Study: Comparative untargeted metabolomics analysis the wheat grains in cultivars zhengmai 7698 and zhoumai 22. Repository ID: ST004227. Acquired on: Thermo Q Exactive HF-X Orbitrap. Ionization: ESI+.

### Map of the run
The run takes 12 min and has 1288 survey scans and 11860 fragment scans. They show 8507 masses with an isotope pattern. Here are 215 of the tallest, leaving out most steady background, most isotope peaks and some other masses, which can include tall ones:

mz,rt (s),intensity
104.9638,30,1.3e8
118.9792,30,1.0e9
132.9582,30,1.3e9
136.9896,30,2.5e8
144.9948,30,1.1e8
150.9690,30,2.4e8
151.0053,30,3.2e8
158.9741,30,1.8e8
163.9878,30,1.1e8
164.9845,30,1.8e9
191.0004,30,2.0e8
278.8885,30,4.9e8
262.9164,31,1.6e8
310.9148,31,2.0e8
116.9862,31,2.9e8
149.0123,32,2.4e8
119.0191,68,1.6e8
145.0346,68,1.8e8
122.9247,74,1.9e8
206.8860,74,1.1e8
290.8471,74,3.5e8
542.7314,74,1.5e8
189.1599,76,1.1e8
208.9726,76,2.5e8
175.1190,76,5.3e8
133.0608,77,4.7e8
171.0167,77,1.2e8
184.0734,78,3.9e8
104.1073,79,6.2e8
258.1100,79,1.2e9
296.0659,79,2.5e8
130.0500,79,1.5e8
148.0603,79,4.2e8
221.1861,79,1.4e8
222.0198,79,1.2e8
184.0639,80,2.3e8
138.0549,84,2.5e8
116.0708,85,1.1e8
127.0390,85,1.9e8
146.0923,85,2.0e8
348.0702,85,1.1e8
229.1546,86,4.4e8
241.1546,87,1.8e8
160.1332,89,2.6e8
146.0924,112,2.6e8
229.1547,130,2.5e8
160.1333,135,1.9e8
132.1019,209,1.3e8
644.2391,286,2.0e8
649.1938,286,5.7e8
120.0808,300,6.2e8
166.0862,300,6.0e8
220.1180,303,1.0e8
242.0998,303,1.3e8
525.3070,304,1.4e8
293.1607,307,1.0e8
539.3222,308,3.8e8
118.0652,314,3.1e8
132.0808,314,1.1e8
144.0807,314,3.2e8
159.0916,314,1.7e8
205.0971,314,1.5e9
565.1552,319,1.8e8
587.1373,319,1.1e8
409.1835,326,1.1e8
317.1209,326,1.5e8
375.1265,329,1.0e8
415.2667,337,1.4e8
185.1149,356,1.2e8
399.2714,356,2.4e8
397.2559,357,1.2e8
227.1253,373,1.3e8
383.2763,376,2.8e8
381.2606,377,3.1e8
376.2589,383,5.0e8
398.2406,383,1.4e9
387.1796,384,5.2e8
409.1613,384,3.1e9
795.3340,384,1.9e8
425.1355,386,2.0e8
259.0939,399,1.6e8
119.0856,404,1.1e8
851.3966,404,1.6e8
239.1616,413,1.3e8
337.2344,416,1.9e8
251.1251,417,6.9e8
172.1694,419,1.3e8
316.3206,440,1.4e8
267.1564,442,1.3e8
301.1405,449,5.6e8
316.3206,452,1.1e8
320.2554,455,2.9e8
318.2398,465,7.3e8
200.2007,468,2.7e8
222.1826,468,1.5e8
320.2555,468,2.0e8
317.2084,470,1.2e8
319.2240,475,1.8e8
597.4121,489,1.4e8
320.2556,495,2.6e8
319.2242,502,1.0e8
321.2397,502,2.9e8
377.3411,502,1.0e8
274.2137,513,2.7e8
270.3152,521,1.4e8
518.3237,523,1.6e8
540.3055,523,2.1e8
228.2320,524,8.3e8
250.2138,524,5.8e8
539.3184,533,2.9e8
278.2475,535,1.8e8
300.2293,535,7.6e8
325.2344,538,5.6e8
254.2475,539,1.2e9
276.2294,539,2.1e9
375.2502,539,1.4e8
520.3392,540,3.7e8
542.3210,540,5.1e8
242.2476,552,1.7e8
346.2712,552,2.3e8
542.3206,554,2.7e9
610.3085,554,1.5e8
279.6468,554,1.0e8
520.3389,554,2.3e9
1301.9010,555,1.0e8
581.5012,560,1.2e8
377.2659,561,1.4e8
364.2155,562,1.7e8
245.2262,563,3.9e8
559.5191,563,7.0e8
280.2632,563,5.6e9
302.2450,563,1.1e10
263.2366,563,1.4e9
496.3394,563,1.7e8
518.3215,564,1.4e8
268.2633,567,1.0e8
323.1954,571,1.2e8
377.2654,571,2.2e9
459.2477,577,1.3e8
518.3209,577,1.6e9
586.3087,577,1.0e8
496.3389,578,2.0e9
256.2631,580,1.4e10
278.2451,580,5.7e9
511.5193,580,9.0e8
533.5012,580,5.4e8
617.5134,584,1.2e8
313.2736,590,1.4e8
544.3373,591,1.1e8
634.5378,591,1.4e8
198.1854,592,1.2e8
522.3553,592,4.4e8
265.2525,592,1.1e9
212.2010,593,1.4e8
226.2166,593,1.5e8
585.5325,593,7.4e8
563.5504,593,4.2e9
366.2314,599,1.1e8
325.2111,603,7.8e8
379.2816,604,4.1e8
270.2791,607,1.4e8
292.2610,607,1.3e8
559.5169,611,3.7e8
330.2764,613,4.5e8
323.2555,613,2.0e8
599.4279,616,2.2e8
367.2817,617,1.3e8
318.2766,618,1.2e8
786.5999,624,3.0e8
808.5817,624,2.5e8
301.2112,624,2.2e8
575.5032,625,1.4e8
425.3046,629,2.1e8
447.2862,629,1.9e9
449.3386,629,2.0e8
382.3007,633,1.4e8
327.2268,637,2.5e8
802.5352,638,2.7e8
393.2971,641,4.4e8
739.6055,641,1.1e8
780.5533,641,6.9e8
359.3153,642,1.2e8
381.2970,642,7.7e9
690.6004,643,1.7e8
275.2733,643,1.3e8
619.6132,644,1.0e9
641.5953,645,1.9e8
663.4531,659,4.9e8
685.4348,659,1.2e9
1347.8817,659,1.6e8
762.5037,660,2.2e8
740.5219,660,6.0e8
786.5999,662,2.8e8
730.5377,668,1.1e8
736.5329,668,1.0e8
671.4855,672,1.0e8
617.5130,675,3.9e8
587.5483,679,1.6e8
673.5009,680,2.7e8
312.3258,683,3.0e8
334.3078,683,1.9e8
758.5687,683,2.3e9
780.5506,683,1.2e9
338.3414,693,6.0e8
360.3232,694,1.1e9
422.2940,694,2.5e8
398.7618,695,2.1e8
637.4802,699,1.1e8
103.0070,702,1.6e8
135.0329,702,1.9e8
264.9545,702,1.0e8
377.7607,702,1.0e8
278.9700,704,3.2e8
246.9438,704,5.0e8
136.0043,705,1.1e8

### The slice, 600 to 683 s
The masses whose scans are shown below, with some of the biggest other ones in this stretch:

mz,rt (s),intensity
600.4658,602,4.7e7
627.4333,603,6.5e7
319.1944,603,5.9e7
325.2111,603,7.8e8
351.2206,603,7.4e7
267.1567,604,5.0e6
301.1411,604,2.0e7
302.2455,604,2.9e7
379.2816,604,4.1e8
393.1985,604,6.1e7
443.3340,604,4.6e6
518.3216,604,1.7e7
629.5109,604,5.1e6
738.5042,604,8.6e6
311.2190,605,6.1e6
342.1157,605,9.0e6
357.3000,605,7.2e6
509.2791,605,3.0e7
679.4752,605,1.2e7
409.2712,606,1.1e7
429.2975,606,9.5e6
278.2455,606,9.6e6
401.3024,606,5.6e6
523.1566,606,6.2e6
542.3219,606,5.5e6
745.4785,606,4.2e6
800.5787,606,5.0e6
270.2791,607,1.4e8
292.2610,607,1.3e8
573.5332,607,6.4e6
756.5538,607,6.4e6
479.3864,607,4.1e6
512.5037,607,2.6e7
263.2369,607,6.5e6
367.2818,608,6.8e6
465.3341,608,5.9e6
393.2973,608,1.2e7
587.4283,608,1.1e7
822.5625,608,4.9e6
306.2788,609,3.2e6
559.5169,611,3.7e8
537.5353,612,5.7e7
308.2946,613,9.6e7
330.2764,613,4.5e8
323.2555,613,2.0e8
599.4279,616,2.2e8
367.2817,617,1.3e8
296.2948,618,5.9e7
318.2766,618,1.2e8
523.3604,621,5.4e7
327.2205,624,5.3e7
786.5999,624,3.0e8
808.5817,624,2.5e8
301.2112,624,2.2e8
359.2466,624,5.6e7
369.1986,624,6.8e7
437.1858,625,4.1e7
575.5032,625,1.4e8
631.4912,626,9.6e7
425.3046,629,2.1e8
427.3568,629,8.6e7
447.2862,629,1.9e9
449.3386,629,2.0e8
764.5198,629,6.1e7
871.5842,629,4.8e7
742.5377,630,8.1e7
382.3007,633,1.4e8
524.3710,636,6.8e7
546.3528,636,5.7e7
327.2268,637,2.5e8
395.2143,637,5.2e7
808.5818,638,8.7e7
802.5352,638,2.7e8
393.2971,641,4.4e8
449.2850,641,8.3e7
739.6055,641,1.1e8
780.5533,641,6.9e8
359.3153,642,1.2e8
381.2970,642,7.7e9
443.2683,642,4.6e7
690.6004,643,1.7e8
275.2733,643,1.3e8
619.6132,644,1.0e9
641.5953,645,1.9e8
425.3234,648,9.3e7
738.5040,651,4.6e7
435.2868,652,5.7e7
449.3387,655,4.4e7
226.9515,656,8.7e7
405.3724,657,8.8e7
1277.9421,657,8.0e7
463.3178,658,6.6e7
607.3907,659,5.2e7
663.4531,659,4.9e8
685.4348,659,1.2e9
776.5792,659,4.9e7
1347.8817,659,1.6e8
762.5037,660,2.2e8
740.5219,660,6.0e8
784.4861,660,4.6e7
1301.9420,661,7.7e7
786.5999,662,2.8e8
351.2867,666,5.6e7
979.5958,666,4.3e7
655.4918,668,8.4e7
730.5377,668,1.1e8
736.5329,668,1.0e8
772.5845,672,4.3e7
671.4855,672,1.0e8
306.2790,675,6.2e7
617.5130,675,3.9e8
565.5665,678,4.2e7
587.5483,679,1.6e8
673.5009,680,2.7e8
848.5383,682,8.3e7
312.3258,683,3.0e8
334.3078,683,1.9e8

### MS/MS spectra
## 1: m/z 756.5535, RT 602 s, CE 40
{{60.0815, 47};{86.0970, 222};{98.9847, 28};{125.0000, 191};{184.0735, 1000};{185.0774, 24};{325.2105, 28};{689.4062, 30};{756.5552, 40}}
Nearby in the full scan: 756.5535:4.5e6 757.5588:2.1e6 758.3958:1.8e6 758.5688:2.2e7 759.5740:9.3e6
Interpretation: PC 34:3, C42H78NO8P, [M+H]+; phosphatidylcholine by its class-specific fragments.
Peaks:
- 756.5552 C42H79NO8P+ (precursor)
- 184.0735 C5H15NO4P+
- 125.0000 C2H6O4P+
- 86.0970 C5H12N+
- 60.0815 C3H10N+

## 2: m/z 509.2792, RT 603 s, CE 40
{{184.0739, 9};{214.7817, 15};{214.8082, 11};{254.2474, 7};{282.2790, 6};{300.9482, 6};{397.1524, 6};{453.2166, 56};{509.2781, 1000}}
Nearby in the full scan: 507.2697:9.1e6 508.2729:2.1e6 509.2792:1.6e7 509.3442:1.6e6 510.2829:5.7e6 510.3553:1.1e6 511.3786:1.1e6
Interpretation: Ion formula C29H43NaO4P+; adduct and structure open. This ion alone may not settle the call.

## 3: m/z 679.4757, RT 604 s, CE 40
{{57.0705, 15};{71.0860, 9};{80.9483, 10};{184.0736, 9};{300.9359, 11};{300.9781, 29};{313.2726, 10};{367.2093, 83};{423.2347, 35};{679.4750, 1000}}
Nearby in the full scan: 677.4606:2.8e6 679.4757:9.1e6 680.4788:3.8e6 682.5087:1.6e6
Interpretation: Low-mass fragments fit 71.0860 C5H11+, 57.0705 C4H9+. Formula: undetermined. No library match.

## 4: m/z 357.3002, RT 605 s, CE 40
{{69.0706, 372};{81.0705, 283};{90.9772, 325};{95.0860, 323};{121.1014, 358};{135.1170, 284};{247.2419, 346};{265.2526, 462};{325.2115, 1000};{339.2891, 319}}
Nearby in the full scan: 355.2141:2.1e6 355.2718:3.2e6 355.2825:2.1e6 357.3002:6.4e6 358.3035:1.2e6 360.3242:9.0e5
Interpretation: Ion formula C21H41O4+; adduct and structure open. (p = 1.00). Likely class: Glycerolipids.
Peaks:
- 339.2891 C21H39O3+
- 265.2526 C18H33O+
- 247.2419 C18H31+
- 135.1170 C10H15+
- 121.1014 C9H13+
- 95.0860 C7H11+
- 81.0705 C6H9+
- 69.0706 C5H9+

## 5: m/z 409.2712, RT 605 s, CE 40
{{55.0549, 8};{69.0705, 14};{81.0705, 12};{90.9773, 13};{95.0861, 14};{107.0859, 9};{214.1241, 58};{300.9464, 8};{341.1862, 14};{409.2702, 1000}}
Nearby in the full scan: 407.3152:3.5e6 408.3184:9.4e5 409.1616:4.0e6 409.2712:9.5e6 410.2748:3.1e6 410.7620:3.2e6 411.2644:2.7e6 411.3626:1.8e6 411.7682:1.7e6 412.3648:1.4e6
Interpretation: Low-mass fragments fit 107.0859 C8H11+, 95.0861 C7H11+, 81.0705 C6H9+, 69.0705 C5H9+, 55.0549 C4H7+. Tentative formulas, best first: C22H37N2O5+, score 0.08. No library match.

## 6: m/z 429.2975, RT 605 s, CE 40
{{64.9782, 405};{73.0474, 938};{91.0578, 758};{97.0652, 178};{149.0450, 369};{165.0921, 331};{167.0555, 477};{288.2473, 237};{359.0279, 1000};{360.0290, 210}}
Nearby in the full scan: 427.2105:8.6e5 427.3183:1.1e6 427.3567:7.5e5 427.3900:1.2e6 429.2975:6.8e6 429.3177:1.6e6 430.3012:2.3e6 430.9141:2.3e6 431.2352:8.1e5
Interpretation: Likely siloxane background ion. (p = 0.95)

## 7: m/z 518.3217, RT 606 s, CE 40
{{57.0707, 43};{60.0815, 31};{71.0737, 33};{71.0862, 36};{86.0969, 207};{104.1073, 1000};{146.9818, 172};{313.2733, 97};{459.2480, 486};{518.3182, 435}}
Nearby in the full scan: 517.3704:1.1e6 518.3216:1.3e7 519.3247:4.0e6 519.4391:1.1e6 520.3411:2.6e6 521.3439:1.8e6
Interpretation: Lipid LPC 16:0 (C24H50NO7P, [M+Na]+), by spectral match. Class: lysophosphatidylcholine.
Peaks:
- 518.3182 C24H50NNaO7P+ (precursor)
- 459.2480 C21H41NaO7P+
- 313.2733 C19H37O3+
- 146.9818 C2H5NaO4P+
- 104.1073 C5H14NO+
- 86.0969 C5H12N+
- 71.0862 C5H11+
- 60.0815 C3H10N+
- 57.0707 C4H9+

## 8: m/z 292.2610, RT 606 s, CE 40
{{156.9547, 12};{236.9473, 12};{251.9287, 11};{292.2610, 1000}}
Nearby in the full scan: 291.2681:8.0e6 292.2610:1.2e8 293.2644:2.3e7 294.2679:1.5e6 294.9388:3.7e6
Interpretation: Ion formula C17H35NNaO+; adduct and structure open. This ion alone may not settle the call.

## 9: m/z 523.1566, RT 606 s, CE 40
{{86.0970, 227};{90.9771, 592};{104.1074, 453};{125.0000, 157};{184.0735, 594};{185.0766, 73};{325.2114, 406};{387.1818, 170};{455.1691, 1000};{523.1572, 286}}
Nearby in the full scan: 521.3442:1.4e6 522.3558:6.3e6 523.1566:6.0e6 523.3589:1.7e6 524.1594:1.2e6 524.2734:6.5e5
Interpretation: Low-mass fragments fit 104.1074 C5H14NO+, 86.0970 C5H12N+. Formula: undetermined. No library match.

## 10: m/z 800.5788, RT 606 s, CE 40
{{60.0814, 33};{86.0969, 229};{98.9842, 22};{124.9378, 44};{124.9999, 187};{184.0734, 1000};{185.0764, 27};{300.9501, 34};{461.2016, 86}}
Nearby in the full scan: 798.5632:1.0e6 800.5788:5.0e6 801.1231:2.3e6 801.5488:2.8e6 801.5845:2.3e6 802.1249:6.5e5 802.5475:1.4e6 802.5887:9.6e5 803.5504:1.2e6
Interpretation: Ion formula probably C44H83NO9P+. (p = 0.88). Likely class: Glycerophospholipids.
Peaks:
- 184.0734 C5H15NO4P+
- 124.9999 C2H6O4P+
- 86.0969 C5H12N+

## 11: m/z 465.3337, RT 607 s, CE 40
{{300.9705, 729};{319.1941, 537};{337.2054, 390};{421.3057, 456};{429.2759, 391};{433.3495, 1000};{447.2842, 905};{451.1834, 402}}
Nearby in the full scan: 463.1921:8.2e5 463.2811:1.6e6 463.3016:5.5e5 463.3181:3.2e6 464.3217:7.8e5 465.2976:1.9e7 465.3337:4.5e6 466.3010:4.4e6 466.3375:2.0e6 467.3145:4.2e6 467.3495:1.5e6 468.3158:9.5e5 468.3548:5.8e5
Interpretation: Ion formula probably C24H50O6P+. This ion alone may not settle the call. The spectrum may be mixed.

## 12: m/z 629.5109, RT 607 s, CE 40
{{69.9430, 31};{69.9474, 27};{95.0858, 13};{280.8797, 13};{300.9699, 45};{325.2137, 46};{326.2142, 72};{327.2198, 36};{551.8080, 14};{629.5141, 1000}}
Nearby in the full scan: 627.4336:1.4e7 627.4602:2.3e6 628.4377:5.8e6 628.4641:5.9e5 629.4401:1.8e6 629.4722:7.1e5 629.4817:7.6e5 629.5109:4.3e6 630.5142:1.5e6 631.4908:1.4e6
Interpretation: Likely inorganic or metal-containing ion. This scan alone may not settle the call. (p = 0.78)

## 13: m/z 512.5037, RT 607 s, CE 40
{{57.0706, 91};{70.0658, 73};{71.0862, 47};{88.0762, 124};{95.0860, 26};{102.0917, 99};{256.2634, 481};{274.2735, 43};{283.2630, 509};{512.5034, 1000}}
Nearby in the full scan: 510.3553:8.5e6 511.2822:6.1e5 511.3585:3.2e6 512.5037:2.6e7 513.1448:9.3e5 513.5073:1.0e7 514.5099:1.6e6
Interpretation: Ion formula C32H66NO3+; adduct and structure open. (p = 0.99).
Peaks:
- 512.5034 C32H66NO3+ (precursor)
- 283.2630 C18H35O2+
- 274.2735 C16H36NO2+
- 256.2634 C16H34NO+
- 102.0917 C5H12NO+
- 95.0860 C7H11+
- 88.0762 C4H10NO+
- 71.0862 C5H11+
- 70.0658 C4H8N+
- 57.0706 C4H9+

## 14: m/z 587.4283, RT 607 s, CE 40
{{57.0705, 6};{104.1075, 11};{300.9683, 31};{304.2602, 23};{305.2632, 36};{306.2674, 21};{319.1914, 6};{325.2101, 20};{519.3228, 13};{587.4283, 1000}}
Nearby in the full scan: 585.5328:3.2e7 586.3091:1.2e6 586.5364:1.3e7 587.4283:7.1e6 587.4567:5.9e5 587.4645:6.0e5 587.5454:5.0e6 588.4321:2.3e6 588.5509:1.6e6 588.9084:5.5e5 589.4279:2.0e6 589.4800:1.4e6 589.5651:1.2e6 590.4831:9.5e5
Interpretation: Low-mass fragments fit 104.1075 C5H14NO+, 57.0705 C4H9+. Formula: undetermined. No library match.

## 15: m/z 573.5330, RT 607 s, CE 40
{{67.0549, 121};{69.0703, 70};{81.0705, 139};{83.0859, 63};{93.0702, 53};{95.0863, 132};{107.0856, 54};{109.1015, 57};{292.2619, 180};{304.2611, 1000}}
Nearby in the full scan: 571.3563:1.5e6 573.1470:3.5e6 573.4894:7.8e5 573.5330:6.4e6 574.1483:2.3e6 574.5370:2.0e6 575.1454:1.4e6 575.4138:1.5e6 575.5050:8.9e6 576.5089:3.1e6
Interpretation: Low-mass fragments fit 109.1015 C8H13+, 107.0856 C8H11+, 95.0863 C7H11+, 93.0702 C7H9+, 83.0859 C6H11+, 81.0705 C6H9+, 69.0703 C5H9+, 67.0549 C5H7+. Formula: undetermined. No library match. The spectrum may be mixed.

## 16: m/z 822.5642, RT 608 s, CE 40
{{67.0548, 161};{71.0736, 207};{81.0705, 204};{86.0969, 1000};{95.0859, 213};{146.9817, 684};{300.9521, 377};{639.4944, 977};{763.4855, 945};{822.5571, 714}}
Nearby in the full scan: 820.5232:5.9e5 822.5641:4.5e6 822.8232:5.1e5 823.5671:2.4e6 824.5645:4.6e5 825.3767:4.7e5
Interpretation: Low-mass fragments fit 95.0859 C7H11+, 86.0969 C5H12N+, 81.0705 C6H9+, 67.0548 C5H7+. Formula: undetermined. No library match.

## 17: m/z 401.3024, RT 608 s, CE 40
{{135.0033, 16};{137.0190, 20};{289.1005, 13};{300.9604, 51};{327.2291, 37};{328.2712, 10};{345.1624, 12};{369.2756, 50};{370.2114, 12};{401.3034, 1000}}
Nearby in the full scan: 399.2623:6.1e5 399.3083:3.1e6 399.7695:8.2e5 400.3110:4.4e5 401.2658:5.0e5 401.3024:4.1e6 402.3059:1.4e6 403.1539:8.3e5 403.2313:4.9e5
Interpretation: Formula: undetermined. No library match.

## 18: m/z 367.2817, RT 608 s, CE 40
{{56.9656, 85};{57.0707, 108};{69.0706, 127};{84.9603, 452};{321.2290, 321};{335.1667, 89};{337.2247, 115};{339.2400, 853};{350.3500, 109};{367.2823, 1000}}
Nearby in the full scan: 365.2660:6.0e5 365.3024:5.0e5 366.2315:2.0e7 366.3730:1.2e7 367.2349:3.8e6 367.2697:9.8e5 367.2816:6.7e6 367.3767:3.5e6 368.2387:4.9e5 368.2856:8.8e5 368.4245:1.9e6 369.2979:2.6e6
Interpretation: Low-mass fragments fit 69.0706 C5H9+, 57.0707 C4H9+. Formula: undetermined. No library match. The spectrum may be mixed.

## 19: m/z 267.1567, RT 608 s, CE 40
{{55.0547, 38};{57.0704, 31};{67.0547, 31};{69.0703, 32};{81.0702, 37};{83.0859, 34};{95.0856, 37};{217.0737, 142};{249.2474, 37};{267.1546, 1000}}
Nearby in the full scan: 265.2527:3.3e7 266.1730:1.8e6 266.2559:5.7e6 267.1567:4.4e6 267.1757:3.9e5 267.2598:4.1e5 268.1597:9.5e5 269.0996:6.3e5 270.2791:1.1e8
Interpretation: Low-mass fragments fit 95.0856 C7H11+, 83.0859 C6H11+, 81.0702 C6H9+, 69.0703 C5H9+, 67.0547 C5H7+, 57.0704 C4H9+, 55.0547 C4H7+. Formula: undetermined. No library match.

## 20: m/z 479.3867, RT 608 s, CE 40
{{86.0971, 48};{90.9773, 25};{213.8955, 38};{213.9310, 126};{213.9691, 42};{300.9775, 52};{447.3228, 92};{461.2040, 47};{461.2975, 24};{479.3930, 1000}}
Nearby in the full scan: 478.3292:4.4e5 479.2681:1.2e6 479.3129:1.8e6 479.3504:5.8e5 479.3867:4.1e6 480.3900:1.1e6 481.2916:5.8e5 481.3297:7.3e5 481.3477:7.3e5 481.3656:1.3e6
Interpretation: Low-mass fragments fit 86.0971 C5H12N+. Formula: undetermined. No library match.

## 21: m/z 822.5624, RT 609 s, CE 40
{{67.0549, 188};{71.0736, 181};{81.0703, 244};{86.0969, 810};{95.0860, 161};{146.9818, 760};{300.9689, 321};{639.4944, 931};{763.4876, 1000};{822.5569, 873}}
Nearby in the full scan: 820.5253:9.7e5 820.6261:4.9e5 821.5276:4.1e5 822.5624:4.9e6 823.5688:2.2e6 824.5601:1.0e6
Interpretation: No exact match. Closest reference: PC 36:2 ([M+Na]+ 808.5827), shifted by +13.9793 (+O -H2). Ion C44H82NNaO9P+, neutral C44H82NO9P. The scaffold is a hypothesis.
Peaks:
- 822.5569 C44H82NNaO9P+ (precursor)
- 763.4876 C41H73NaO9P+
- 639.4944 C41H68O3P+
- 146.9818 C2H5NaO4P+
- 86.0969 C5H12N+

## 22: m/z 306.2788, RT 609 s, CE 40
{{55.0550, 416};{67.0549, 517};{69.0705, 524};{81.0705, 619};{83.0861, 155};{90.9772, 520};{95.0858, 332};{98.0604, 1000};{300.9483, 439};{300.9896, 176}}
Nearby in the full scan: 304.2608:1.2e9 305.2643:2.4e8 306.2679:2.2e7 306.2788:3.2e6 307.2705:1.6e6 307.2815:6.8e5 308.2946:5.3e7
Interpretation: Tentative formulas, best first: C20H36NO+, score 0.90. The first would be C20H35NO as [M+H]+. If C20H36NO+: peaks explained: 98.0604 C5H8NO+, 95.0858 C7H11+, 83.0861 C6H11+, 81.0705 C6H9+, 69.0705 C5H9+, 67.0549 C5H7+, 55.0550 C4H7+. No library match. The spectrum may be mixed.

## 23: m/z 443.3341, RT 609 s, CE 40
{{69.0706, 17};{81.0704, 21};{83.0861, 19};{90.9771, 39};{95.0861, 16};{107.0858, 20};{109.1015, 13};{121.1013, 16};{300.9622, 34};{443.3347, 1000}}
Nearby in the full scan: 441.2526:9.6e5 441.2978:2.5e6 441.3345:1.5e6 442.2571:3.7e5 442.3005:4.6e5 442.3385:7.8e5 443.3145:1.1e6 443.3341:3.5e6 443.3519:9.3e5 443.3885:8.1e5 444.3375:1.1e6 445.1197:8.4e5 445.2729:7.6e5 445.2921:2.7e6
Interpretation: Low-mass fragments fit 121.1013 C9H13+, 109.1015 C8H13+, 107.0858 C8H11+, 95.0861 C7H11+, 83.0861 C6H11+, 81.0704 C6H9+, 69.0706 C5H9+. Formula: undetermined. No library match.

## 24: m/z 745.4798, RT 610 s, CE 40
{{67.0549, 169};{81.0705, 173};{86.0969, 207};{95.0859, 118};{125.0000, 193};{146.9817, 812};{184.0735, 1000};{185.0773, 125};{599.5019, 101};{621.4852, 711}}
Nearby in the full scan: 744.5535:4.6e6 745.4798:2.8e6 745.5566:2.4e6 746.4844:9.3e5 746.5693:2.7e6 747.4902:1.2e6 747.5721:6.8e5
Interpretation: Low-mass fragments fit 95.0859 C7H11+, 86.0969 C5H12N+, 81.0705 C6H9+, 67.0549 C5H7+. Formula: undetermined. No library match.

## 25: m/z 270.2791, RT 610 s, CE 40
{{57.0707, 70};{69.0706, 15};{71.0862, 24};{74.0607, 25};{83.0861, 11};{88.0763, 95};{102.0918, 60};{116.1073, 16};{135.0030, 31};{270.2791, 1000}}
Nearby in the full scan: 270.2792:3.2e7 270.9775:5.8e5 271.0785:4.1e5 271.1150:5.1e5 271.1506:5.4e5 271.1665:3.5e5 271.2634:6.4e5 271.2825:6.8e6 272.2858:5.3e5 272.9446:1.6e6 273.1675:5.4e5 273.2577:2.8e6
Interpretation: Ion formula C17H36NO+; adduct and structure open. (p = 1.00). Likely class: Fatty Acyls.
Peaks:
- 270.2791 C17H36NO+ (precursor)
- 116.1073 C6H14NO+
- 102.0918 C5H12NO+
- 88.0763 C4H10NO+
- 83.0861 C6H11+
- 74.0607 C3H8NO+
- 71.0862 C5H11+
- 69.0706 C5H9+
- 57.0707 C4H9+

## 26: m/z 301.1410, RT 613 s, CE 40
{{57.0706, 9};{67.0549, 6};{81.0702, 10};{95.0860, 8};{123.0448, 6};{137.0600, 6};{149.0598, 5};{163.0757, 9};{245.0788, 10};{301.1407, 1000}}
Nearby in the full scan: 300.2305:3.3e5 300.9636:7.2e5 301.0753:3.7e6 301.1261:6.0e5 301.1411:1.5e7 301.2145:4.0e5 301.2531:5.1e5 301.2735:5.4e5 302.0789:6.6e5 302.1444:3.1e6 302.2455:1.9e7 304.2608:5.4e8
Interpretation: Ion formula probably C16H22NaO4+. (p = 0.82).
Peaks:
- 301.1407 C16H22NaO4+ (precursor)
- 245.0788 C12H14NaO4+
- 163.0757 C10H11O2+
- 149.0598 C9H9O2+
- 137.0600 C8H9O2+
- 123.0448 C7H7O2+
- 95.0860 C7H11+
- 81.0702 C6H9+
- 67.0549 C5H7+
- 57.0706 C4H9+

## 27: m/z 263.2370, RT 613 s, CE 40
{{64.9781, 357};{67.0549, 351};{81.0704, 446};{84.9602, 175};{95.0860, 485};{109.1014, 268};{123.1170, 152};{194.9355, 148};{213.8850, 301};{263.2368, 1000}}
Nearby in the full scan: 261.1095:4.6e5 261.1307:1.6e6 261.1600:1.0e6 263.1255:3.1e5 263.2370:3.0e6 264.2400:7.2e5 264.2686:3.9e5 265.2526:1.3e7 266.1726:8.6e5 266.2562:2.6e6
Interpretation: Ion formula C18H31O+; adduct and structure open. (p = 1.00). Likely class: Fatty Acyls.
Peaks:
- 263.2368 C18H31O+ (precursor)
- 123.1170 C9H15+
- 109.1014 C8H13+
- 95.0860 C7H11+
- 81.0704 C6H9+
- 67.0549 C5H7+

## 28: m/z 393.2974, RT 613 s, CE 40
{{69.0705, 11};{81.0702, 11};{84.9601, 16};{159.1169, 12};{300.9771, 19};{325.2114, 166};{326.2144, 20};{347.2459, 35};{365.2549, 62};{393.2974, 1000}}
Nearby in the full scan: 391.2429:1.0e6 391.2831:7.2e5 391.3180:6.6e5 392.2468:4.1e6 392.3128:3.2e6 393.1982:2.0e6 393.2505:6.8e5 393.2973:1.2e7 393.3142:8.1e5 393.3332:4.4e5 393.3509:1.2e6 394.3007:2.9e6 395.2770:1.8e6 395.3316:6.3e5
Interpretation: Ion formula C22H42NaO4+; adduct and structure open. This scan alone may not settle the call.

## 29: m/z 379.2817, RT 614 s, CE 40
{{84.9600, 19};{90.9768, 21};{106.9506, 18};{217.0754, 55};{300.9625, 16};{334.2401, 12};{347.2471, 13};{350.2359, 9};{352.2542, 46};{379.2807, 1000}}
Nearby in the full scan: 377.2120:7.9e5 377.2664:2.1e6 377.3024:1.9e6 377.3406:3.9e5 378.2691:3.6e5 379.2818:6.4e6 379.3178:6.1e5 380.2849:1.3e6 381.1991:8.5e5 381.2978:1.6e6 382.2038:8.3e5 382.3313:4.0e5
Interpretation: Ion formula probably C21H40NaO4+. This ion alone may not settle the call.

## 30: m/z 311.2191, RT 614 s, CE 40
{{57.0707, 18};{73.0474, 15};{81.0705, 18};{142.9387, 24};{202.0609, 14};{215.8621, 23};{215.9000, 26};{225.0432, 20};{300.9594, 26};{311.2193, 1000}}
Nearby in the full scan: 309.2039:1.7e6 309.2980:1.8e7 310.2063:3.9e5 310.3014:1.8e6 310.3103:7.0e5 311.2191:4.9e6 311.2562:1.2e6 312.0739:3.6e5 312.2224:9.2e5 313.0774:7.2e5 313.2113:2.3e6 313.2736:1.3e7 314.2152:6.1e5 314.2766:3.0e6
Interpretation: Low-mass fragments fit 81.0705 C6H9+, 57.0707 C4H9+. Formula: undetermined. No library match.

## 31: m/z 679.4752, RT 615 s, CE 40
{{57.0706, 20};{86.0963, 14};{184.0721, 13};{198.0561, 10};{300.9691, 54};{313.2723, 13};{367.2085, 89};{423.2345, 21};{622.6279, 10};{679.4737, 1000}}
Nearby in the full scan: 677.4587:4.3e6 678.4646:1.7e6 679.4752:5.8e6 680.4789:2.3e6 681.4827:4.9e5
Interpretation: Low-mass fragments fit 86.0963 C5H12N+, 57.0706 C4H9+. Formula: undetermined. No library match.

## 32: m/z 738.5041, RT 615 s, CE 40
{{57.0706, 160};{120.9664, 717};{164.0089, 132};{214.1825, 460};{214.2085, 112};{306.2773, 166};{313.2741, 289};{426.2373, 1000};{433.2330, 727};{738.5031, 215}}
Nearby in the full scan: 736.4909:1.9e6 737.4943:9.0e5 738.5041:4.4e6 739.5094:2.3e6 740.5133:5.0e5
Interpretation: C39H74NNaO8P+; most likely C39H74NO8P as [M+Na]+. No structure assigned. (p = 0.76). Likely class: Glycerophospholipids.
Peaks:
- 738.5031 C39H74NNaO8P+ (precursor)
- 433.2330 C19H39NaO7P+
- 426.2373 C20H38NNaO5P+
- 313.2741 C19H37O3+
- 306.2773 C18H37NNaO+
- 164.0089 C2H8NNaO4P+
- 57.0706 C4H9+

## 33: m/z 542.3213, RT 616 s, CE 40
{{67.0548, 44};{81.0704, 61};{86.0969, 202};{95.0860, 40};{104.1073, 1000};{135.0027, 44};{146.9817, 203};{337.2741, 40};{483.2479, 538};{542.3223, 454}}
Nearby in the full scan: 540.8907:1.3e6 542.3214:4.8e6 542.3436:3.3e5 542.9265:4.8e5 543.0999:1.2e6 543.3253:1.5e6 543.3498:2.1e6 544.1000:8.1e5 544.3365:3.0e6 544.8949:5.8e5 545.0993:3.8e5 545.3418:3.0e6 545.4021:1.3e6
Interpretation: C26H50NNaO7P+; most likely C26H50NO7P as [M+Na]+. No structure assigned. (p = 0.96). Likely class: Glycerophospholipids.
Peaks:
- 542.3223 C26H50NNaO7P+ (precursor)
- 483.2479 C23H41NaO7P+
- 337.2741 C21H37O3+
- 146.9817 C2H5NaO4P+
- 104.1073 C5H14NO+
- 86.0969 C5H12N+
- 81.0704 C6H9+
- 67.0548 C5H7+

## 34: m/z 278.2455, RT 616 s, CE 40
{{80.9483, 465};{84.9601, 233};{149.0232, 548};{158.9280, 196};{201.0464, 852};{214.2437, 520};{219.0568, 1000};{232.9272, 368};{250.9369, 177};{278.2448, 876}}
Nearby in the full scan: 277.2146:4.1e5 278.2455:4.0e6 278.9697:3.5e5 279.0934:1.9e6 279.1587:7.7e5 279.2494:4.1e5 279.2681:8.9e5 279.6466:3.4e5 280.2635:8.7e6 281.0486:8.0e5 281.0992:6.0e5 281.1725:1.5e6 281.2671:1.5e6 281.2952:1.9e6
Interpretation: Ion formula C16H33NNaO+; adduct and structure open. This ion alone may not settle the call. Some main peaks are unassigned, so the spectrum may be mixed.

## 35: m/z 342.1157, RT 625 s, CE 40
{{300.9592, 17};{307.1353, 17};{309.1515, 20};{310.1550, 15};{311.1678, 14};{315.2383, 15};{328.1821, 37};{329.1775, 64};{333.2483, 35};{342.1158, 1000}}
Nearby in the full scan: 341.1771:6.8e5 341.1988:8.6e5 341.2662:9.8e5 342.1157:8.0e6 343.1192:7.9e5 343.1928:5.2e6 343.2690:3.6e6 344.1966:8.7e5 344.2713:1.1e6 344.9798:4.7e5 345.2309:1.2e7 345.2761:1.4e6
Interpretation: Formula: undetermined. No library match.

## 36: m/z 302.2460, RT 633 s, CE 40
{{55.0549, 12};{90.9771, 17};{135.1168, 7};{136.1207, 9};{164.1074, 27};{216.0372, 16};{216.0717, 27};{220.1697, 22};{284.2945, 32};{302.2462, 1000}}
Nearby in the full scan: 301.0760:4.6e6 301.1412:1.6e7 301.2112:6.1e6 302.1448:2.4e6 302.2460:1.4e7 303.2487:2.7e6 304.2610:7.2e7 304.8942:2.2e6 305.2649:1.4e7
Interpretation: Ion formula C18H33NNaO+; adduct and structure open. This ion alone may not settle the call.

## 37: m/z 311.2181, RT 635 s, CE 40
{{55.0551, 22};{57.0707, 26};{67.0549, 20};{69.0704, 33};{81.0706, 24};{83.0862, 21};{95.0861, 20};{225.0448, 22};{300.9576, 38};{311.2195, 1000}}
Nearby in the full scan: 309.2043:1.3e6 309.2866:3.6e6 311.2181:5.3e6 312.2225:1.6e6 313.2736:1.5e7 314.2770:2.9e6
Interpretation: Ion formula probably C16H32NaO4+. (p = 0.63).
Peaks:
- 311.2195 C16H32NaO4+ (precursor)
- 95.0861 C7H11+
- 83.0862 C6H11+
- 81.0706 C6H9+
- 69.0704 C5H9+
- 67.0549 C5H7+
- 57.0707 C4H9+
- 55.0551 C4H7+

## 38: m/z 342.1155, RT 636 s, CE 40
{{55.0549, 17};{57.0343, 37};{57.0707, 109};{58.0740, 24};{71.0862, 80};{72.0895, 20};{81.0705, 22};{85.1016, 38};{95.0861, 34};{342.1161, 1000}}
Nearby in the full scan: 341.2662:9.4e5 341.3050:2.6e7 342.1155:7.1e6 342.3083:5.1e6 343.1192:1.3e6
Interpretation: Tentative formulas, best first: C19H20NO3S+, score 0.77; C13H21NNaO8+, score 0.15. If C19H20NO3S+: assigned product ions: 95.0861 C7H11+, 85.1016 C6H13+, 81.0705 C6H9+, 71.0862 C5H11+, 57.0707 C4H9+, 57.0343 C3H5O+, 55.0549 C4H7+. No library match.

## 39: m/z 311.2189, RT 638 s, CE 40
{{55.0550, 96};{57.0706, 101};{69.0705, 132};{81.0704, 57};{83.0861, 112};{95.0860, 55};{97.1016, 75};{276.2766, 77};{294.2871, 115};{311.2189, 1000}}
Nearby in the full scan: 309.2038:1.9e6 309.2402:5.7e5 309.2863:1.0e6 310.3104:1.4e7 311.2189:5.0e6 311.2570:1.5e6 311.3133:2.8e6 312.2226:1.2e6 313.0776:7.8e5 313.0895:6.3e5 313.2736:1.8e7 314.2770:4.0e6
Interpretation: Ion formula probably C16H32NaO4+. (p = 0.76).
Peaks:
- 311.2189 C16H32NaO4+ (precursor)
- 97.1016 C7H13+
- 95.0860 C7H11+
- 83.0861 C6H11+
- 81.0704 C6H9+
- 69.0705 C5H9+
- 57.0706 C4H9+
- 55.0550 C4H7+

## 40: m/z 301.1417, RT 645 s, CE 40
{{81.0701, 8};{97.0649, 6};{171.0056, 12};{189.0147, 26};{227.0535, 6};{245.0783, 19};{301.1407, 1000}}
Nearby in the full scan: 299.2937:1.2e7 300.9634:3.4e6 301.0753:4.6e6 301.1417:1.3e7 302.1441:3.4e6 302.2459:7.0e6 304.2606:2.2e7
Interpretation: C16H22NaO4+; most likely C16H22O4 as [M+Na]+. No structure assigned. (p = 0.74).
Structure candidates for C16H22O4 [M+Na]+, most likely first:
- Dibutyl phthalate, CCCCOC(=O)c1ccccc1C(=O)OCCCC, p=0.25
- Diisobutyl phthalate, CC(C)COC(=O)c1ccccc1C(=O)OCC(C)C, p=0.17
- di-sec-butyl phthalate, CCC(C)OC(=O)c1ccccc1C(=O)OC(C)CC, p=0.04
- something else, p=0.54
Peaks:
- 301.1407 C16H22NaO4+ (precursor)
- 245.0783 C12H14NaO4+
- 97.0649 C6H9O+
- 81.0701 C6H9+

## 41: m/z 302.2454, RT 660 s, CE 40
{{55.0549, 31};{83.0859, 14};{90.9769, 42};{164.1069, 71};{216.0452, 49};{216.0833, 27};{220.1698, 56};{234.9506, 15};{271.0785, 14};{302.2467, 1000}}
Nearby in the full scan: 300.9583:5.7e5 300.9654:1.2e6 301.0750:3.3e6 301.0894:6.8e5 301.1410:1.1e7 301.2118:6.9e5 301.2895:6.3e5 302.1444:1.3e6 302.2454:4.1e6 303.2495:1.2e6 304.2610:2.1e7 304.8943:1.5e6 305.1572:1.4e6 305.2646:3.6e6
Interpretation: Ion formula C18H33NNaO+; adduct and structure open. This ion alone may not settle the call.

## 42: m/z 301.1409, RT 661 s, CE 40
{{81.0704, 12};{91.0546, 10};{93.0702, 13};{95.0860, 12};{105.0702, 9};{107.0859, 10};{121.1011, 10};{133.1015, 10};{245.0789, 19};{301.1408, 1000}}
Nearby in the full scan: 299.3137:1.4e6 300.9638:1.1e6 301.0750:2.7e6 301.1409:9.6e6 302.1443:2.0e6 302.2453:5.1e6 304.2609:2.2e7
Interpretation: Ion formula probably C16H22NaO4+. (p = 0.84).
Structure candidates for C16H22O4 [M+Na]+, most likely first:
- CC(C)=CCc1c(O)cc(O)c(C(=O)CC(C)C)c1O, p=0.25
- something else, p=0.75
Peaks:
- 301.1408 C16H22NaO4+ (precursor)
- 245.0789 C12H14NaO4+
- 133.1015 C10H13+
- 121.1011 C9H13+
- 107.0859 C8H11+
- 105.0702 C8H9+
- 95.0860 C7H11+
- 93.0702 C7H9+
- 91.0546 C7H7+
- 81.0704 C6H9+

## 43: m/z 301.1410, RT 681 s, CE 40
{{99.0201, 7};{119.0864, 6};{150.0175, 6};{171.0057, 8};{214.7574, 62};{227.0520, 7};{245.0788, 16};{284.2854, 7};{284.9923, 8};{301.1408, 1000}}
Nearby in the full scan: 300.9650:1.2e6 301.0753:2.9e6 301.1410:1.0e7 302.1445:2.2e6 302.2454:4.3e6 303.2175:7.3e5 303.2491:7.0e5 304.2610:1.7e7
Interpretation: Ion formula probably C16H22NaO4+.

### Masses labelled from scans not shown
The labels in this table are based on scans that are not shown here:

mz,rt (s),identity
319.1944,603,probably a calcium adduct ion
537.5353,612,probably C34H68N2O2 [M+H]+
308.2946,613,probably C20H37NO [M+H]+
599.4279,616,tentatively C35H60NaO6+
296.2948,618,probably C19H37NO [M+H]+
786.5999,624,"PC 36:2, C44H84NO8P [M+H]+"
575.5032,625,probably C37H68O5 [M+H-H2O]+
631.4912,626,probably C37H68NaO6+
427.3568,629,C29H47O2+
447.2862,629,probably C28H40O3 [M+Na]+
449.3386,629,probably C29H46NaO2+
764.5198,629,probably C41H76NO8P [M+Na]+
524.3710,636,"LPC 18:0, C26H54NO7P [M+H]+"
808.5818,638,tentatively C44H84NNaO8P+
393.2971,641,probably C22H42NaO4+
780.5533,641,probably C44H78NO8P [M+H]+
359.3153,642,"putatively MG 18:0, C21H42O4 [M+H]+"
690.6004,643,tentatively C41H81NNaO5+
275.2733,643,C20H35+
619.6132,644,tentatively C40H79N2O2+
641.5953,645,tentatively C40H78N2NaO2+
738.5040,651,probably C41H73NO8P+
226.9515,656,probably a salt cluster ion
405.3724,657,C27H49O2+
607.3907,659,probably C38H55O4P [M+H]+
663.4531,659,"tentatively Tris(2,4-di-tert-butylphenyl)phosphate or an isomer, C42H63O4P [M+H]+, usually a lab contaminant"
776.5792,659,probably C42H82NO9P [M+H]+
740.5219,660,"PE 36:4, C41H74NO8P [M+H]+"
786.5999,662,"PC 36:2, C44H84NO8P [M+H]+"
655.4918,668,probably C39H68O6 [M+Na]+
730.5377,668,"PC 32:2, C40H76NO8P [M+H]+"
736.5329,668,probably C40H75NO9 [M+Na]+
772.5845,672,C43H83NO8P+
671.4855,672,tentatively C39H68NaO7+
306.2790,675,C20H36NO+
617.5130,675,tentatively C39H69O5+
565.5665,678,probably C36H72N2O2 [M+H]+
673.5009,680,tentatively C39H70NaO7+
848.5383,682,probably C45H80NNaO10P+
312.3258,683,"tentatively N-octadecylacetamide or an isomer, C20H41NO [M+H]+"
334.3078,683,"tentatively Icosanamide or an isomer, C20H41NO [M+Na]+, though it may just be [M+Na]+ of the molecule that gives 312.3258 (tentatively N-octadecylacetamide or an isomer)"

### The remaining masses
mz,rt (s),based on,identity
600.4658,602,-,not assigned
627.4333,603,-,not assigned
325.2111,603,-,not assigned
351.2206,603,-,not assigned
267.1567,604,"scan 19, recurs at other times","not assigned (perhaps background, or a peak's tail)"
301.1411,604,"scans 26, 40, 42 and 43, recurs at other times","probably C16H22O4 [M+Na]+ (perhaps background, or a peak's tail)"
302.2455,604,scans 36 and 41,probably C18H33NNaO+
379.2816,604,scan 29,tentatively C21H40NaO4+
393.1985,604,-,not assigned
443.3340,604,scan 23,not assigned
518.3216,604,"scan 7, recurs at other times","putatively LPC 16:0, C24H50NO7P [M+Na]+ (perhaps background, or a peak's tail)"
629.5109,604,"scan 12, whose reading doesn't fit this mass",not assigned
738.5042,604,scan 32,probably C39H74NO8P [M+Na]+
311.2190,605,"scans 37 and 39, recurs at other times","tentatively C16H32NaO4+ (perhaps background, or a peak's tail)"
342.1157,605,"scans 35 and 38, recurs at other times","not assigned (perhaps background, or a peak's tail)"
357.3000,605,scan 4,C21H41O4+
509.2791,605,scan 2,probably C29H43NaO4P+
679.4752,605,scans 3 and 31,not assigned
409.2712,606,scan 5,not assigned
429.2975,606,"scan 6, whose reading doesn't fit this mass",not assigned
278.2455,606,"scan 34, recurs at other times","probably C16H33NNaO+ (the spectrum may be mixed) (perhaps background, or a peak's tail)"
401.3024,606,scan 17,not assigned
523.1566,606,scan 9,not assigned
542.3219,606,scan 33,probably C26H50NO7P [M+Na]+
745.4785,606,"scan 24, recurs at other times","not assigned (perhaps background, or a peak's tail)"
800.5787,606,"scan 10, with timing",probably [M+H]+ of the molecule that gives 822.5625 (C44H82NO9P)
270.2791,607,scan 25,C17H36NO+
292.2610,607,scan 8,probably C17H35NNaO+
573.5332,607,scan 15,not assigned
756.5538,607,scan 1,"PC 34:3, C42H78NO8P [M+H]+"
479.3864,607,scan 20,not assigned
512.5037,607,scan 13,C32H66NO3+
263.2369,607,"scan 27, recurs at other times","C18H31O+ (perhaps background, or a peak's tail)"
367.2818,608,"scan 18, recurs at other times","not assigned (perhaps background, or a peak's tail)"
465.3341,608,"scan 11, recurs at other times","tentatively C24H50O6P+ (the spectrum may be mixed) (perhaps background, or a peak's tail)"
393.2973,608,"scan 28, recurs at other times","probably C22H42NaO4+ (perhaps background, or a peak's tail)"
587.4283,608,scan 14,not assigned
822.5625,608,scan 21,probably C44H82NO9P [M+Na]+
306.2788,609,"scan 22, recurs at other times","not assigned (perhaps background, or a peak's tail)"
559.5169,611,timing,probably [M+Na]+ of the molecule that gives 537.5353 (C34H68N2O2)
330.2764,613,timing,probably [M+Na]+ of the molecule that gives 308.2946 (C20H37NO)
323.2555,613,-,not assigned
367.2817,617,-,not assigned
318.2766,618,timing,probably [M+Na]+ of the molecule that gives 296.2948 (C19H37NO)
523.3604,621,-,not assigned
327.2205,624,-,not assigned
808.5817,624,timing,probably [M+Na]+ of the molecule that gives 786.5999 (PC 36:2)
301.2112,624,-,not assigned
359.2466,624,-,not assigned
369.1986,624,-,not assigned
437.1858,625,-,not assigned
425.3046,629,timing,probably [M+H]+ of the molecule that gives 447.2862 (C28H40O3)
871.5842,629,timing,probably [2M+Na]+ of the molecule that gives 447.2862 (C28H40O3)
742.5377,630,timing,probably [M+H]+ of the molecule that gives 764.5198 (C41H76NO8P)
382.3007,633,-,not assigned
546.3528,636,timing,probably [M+Na]+ of the molecule that gives 524.3710 (LPC 18:0)
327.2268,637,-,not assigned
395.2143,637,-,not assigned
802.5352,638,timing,probably [M+Na]+ of the molecule that gives 780.5533 (C44H78NO8P)
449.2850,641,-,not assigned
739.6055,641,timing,probably [2M+Na]+ of the molecule that gives 359.3153 (putatively MG 18:0)
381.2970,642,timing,probably [M+Na]+ of the molecule that gives 359.3153 (putatively MG 18:0)
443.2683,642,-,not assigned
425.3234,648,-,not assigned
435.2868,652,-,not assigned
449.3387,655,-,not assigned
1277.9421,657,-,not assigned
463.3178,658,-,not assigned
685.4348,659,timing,"probably [M+Na]+ of the molecule that gives 663.4531 (tentatively Tris(2,4-di-tert-butylphenyl)phosphate or an isomer), usually a lab contaminant"
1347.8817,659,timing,"probably [2M+Na]+ of the molecule that gives 663.4531 (tentatively Tris(2,4-di-tert-butylphenyl)phosphate or an isomer), usually a lab contaminant"
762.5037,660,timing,probably [M+Na]+ of the molecule that gives 740.5219 (PE 36:4)
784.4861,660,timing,probably [M+2Na-H]+ of the molecule that gives 740.5219 (PE 36:4)
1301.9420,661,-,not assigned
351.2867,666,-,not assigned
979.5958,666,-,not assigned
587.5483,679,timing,probably [M+Na]+ of the molecule that gives 565.5665 (C36H72N2O2)

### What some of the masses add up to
- At 608 s, 2 masses probably come from one molecule, C44H82NO9P: 822.5625 [M+Na]+ and 800.5787 [M+H]+.
- At 612 s, 2 masses probably come from one molecule, C34H68N2O2: 537.5353 [M+H]+ and 559.5169 [M+Na]+.
- At 613 s, 2 masses probably come from one molecule, C20H37NO: 308.2946 [M+H]+ and 330.2764 [M+Na]+.
- At 618 s, 2 masses probably come from one molecule, C19H37NO: 296.2948 [M+H]+ and 318.2766 [M+Na]+.
- At 624 s, 2 masses probably come from one molecule, PC 36:2 (C44H84NO8P): 786.5999 [M+H]+ and 808.5817 [M+Na]+.
- At 629 s, 3 masses probably come from one molecule, C28H40O3: 447.2862 [M+Na]+, 425.3046 [M+H]+ and 871.5842 [2M+Na]+.
- At 629 s, 2 masses probably come from one molecule, C41H76NO8P: 764.5198 [M+Na]+ and 742.5377 [M+H]+.
- At 636 s, 2 masses probably come from one molecule, LPC 18:0 (C26H54NO7P): 524.3710 [M+H]+ and 546.3528 [M+Na]+.
- At 641 s, 2 masses probably come from one molecule, C44H78NO8P: 780.5533 [M+H]+ and 802.5352 [M+Na]+.
- At 642 s, 3 masses probably come from one molecule, putatively MG 18:0 (C21H42O4): 359.3153 [M+H]+, 381.2970 [M+Na]+ and 739.6055 [2M+Na]+.
- At 659 s, 3 masses probably come from one molecule, tentatively Tris(2,4-di-tert-butylphenyl)phosphate or an isomer (C42H63O4P), usually a lab contaminant: 663.4531 [M+H]+, 685.4348 [M+Na]+ and 1347.8817 [2M+Na]+.
- At 660 s, 3 masses probably come from one molecule, PE 36:4 (C41H74NO8P): 740.5219 [M+H]+, 762.5037 [M+Na]+ and 784.4861 [M+2Na-H]+.
- At 678 s, 2 masses probably come from one molecule, C36H72N2O2: 565.5665 [M+H]+ and 587.5483 [M+Na]+.